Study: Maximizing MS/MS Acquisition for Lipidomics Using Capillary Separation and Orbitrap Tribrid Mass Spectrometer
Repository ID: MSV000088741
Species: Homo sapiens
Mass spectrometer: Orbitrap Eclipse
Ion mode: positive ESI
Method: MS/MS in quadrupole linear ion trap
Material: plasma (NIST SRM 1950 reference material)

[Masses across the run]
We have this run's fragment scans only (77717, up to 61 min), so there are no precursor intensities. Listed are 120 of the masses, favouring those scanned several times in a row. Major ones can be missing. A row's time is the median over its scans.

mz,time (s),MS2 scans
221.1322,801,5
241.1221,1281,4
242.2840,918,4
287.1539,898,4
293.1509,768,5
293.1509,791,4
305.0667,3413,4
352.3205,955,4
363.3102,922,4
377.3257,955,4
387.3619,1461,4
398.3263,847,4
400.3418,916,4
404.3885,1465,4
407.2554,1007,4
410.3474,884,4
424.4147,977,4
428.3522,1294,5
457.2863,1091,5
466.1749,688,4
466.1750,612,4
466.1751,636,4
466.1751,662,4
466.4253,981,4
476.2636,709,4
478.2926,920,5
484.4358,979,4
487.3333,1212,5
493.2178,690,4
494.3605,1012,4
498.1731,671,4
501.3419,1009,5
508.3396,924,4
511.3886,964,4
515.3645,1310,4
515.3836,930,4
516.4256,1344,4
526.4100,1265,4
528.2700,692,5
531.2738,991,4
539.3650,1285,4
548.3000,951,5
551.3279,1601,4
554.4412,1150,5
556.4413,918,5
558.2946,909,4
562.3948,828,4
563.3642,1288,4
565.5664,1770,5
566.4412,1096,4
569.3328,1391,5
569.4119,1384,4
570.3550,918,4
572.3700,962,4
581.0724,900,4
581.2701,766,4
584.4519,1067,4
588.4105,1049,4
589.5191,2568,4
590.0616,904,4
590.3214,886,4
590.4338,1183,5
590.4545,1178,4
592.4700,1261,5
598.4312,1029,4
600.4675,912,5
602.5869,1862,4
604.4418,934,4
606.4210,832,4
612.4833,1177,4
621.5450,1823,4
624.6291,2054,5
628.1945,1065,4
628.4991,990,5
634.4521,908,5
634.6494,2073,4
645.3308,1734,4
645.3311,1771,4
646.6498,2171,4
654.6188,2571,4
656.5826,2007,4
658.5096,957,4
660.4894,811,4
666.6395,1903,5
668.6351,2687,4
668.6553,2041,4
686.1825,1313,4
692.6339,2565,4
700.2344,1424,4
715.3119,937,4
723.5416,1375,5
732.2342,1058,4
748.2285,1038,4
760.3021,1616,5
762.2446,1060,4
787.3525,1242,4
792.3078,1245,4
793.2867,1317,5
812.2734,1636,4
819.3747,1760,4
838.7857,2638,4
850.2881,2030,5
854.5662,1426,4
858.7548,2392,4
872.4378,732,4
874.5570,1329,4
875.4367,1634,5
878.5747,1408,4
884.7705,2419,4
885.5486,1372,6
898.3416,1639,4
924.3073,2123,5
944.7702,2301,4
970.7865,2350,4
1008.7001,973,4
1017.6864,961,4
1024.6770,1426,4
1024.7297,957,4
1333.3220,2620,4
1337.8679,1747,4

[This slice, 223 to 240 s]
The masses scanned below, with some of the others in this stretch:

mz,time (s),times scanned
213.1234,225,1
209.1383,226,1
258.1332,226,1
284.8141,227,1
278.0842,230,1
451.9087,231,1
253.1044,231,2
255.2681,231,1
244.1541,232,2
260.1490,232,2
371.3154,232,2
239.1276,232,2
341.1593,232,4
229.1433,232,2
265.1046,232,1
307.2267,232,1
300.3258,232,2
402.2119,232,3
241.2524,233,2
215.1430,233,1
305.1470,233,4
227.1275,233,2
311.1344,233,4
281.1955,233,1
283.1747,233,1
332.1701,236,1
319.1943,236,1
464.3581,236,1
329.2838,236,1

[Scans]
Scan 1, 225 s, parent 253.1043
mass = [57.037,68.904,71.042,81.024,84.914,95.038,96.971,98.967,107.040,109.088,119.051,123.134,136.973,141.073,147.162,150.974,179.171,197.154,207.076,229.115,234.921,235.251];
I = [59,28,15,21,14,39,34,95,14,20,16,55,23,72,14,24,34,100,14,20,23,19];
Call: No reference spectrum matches. Formula: undetermined.

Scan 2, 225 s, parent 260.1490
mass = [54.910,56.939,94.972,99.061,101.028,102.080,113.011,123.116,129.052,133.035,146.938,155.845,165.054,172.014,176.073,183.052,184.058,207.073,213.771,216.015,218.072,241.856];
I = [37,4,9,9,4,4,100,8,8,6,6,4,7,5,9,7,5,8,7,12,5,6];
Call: Ion formula probably C12H22NO5+. Estimated probability 0.66.
Peaks:
113.011 = C4H3NO3+•
123.116 = C9H15+
165.054 = C9H9O3+

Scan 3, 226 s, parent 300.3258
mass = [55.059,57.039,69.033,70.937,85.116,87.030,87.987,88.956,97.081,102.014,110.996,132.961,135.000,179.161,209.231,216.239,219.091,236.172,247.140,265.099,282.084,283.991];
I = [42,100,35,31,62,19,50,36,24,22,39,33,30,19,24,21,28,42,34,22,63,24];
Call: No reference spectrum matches. Formula: undetermined.

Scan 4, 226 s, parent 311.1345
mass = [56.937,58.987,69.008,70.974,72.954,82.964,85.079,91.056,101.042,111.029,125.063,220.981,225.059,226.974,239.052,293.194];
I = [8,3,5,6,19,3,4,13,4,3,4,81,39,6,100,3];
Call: Reads as siloxane background ion. A better scan would help confirm this. Estimated probability 0.93.

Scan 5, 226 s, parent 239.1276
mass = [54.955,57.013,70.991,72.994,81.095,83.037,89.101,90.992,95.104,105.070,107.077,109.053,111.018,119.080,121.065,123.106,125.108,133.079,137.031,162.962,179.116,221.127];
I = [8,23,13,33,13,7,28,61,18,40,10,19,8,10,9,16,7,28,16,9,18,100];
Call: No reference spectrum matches. Formula: undetermined.

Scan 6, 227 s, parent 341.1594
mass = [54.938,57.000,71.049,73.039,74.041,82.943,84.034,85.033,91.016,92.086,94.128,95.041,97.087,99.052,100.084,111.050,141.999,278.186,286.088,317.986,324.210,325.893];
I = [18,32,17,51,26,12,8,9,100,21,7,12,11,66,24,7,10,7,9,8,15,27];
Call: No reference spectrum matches. Formula: undetermined.

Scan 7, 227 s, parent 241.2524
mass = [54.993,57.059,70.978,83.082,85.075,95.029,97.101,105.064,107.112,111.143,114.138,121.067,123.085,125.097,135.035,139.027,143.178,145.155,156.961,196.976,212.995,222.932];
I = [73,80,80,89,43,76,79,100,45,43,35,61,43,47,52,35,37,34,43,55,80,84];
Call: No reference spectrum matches. Formula: undetermined.

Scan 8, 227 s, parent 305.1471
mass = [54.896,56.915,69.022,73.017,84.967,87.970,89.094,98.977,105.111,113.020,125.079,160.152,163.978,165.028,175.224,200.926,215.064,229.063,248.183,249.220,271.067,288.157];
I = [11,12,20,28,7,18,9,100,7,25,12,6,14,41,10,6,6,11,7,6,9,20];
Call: Ion formula probably C14H22N2NaO4+. Another ion of the same compound would help confirm this. Some main peaks are unassigned, so the spectrum may be mixed.

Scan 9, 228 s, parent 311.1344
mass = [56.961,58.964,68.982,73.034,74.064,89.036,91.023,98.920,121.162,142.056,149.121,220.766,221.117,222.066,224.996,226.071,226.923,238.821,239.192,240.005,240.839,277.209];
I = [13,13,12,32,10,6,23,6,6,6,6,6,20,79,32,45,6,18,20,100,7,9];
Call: Reads as siloxane background ion. A better scan would help confirm this. Estimated probability 0.93.

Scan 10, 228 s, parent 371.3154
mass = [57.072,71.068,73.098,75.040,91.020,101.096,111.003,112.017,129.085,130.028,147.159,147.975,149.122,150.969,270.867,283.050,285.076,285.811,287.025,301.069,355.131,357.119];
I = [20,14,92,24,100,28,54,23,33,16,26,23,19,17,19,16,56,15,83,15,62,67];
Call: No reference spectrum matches. Formula: undetermined.

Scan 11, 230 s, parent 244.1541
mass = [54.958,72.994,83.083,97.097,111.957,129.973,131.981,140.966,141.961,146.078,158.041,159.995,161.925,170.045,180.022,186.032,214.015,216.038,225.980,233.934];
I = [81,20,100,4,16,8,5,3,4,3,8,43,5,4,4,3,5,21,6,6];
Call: Ion formula probably C12H22NO4+. A better scan would help confirm this. Some main peaks are unassigned, so the spectrum may be mixed.

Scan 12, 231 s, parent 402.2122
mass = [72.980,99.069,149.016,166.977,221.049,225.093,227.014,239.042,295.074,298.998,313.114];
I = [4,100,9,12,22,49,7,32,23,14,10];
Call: Reads as siloxane background ion. A better scan would help confirm this. Estimated probability 0.93.

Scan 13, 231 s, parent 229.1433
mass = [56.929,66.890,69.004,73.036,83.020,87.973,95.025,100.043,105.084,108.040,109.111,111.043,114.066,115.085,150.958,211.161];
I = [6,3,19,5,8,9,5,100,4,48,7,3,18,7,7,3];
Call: Ion formula probably C12H21O4+. Another ion of the same compound would help confirm this. Some main peaks are unassigned, so the spectrum may be mixed.

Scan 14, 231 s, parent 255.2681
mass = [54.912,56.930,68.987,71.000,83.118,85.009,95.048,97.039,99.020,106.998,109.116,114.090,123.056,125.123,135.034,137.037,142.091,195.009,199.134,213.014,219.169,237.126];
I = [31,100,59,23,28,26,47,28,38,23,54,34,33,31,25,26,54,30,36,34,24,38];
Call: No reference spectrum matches. Formula: undetermined.

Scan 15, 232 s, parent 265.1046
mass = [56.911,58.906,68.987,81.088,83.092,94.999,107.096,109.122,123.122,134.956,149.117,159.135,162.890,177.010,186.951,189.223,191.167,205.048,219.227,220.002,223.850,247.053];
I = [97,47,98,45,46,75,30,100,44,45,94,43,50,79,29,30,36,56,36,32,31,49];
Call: Ion formula probably C12H18NaO5+. Another ion of the same compound would help confirm this. Some main peaks are unassigned, so the spectrum may be mixed.

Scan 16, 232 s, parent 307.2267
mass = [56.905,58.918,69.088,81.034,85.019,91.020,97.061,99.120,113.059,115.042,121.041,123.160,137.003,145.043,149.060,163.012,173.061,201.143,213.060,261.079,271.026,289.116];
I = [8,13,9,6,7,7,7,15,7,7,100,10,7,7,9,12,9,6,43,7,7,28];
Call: Ion formula probably C19H31O3+. Some main peaks are unassigned, so the spectrum may be mixed.

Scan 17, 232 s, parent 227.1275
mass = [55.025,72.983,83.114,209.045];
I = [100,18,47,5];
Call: Ion formula probably C12H19O4+. Another ion of the same compound would help confirm this. Some main peaks are unassigned, so the spectrum may be mixed.

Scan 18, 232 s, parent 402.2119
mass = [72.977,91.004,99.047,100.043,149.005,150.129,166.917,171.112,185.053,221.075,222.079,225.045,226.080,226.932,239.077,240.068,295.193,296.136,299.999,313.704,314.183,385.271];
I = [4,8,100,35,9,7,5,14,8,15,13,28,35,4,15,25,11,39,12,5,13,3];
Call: Reads as siloxane background ion. A better scan would help confirm this. Estimated probability 0.93.

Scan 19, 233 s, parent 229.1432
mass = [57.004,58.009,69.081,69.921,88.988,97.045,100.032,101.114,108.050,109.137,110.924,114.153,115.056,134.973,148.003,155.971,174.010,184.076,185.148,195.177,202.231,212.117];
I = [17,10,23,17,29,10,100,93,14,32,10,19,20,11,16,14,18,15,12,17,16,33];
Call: Ion formula probably C12H21O4+. Another ion of the same compound would help confirm this. Some main peaks are unassigned, so the spectrum may be mixed.

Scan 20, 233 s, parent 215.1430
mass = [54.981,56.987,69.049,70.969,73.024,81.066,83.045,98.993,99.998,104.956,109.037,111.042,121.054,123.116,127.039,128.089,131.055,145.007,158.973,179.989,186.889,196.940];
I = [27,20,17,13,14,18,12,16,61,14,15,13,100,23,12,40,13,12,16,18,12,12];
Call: Ion formula probably C15H19O+. Another ion of the same compound would help confirm this. Some main peaks are unassigned, so the spectrum may be mixed.

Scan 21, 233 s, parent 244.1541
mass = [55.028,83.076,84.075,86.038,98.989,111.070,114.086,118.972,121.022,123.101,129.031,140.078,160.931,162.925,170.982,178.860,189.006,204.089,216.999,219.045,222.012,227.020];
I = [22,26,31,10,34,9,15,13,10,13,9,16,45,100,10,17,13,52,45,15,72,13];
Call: Ion formula probably C12H22NO4+. Some main peaks are unassigned, so the spectrum may be mixed.

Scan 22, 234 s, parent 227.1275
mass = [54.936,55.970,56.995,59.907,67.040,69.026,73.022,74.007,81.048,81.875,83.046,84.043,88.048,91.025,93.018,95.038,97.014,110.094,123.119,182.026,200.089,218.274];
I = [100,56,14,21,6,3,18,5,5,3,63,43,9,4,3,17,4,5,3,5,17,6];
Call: The ion is C12H19O4+. A better scan would help confirm this. Some main peaks are unassigned, so the spectrum may be mixed.

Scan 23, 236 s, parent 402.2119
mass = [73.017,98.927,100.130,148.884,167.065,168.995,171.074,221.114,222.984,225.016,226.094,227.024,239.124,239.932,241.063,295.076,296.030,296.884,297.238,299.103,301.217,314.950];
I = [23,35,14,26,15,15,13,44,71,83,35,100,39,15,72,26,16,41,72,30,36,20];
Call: Reads as siloxane background ion. A better scan would help confirm this. Estimated probability 0.93.

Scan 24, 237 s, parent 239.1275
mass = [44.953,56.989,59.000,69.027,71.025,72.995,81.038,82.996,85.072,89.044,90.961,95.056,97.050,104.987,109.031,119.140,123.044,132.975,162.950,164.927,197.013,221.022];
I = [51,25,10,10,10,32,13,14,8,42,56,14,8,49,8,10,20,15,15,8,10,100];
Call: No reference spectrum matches. Formula: undetermined.

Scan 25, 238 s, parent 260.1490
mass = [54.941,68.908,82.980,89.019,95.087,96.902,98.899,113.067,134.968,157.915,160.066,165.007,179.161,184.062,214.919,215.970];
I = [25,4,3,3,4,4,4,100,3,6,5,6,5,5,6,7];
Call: Ion formula probably C12H22NO5+. A better scan would help confirm this.

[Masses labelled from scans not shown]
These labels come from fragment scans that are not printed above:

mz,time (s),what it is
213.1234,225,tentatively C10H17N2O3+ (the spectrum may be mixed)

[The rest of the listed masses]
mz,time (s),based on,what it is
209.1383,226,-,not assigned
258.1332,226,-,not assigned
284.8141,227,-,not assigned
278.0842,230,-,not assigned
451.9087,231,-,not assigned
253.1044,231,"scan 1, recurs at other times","not assigned (perhaps background, or a peak's tail)"
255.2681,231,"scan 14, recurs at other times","not assigned (perhaps background, or a peak's tail)"
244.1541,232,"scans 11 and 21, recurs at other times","tentatively C12H22NO4+ (the spectrum may be mixed) (perhaps background, or a peak's tail)"
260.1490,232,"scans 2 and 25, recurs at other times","tentatively C12H22NO5+ (perhaps background, or a peak's tail)"
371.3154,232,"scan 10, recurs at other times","not assigned (perhaps background, or a peak's tail)"
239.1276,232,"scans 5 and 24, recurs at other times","not assigned (perhaps background, or a peak's tail)"
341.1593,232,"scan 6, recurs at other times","not assigned (perhaps background, or a peak's tail)"
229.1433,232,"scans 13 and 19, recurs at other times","tentatively C12H21O4+ (the spectrum may be mixed) (perhaps background, or a peak's tail)"
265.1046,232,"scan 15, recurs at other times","tentatively C12H18NaO5+ (the spectrum may be mixed) (perhaps background, or a peak's tail)"
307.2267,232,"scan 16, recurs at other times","tentatively C19H31O3+ (the spectrum may be mixed) (perhaps background, or a peak's tail)"
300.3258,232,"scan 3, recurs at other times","not assigned (perhaps background, or a peak's tail)"
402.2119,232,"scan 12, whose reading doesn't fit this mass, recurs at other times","not assigned (perhaps background, or a peak's tail)"
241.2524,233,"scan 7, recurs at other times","not assigned (perhaps background, or a peak's tail)"
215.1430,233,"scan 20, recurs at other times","tentatively C15H19O+ (the spectrum may be mixed) (perhaps background, or a peak's tail)"
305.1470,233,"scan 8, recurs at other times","tentatively C14H22N2NaO4+ (the spectrum may be mixed) (perhaps background, or a peak's tail)"
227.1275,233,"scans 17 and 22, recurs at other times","tentatively C12H19O4+ (the spectrum may be mixed) (perhaps background, or a peak's tail)"
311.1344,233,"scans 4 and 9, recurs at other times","probably a siloxane background ion (perhaps background, or a peak's tail)"
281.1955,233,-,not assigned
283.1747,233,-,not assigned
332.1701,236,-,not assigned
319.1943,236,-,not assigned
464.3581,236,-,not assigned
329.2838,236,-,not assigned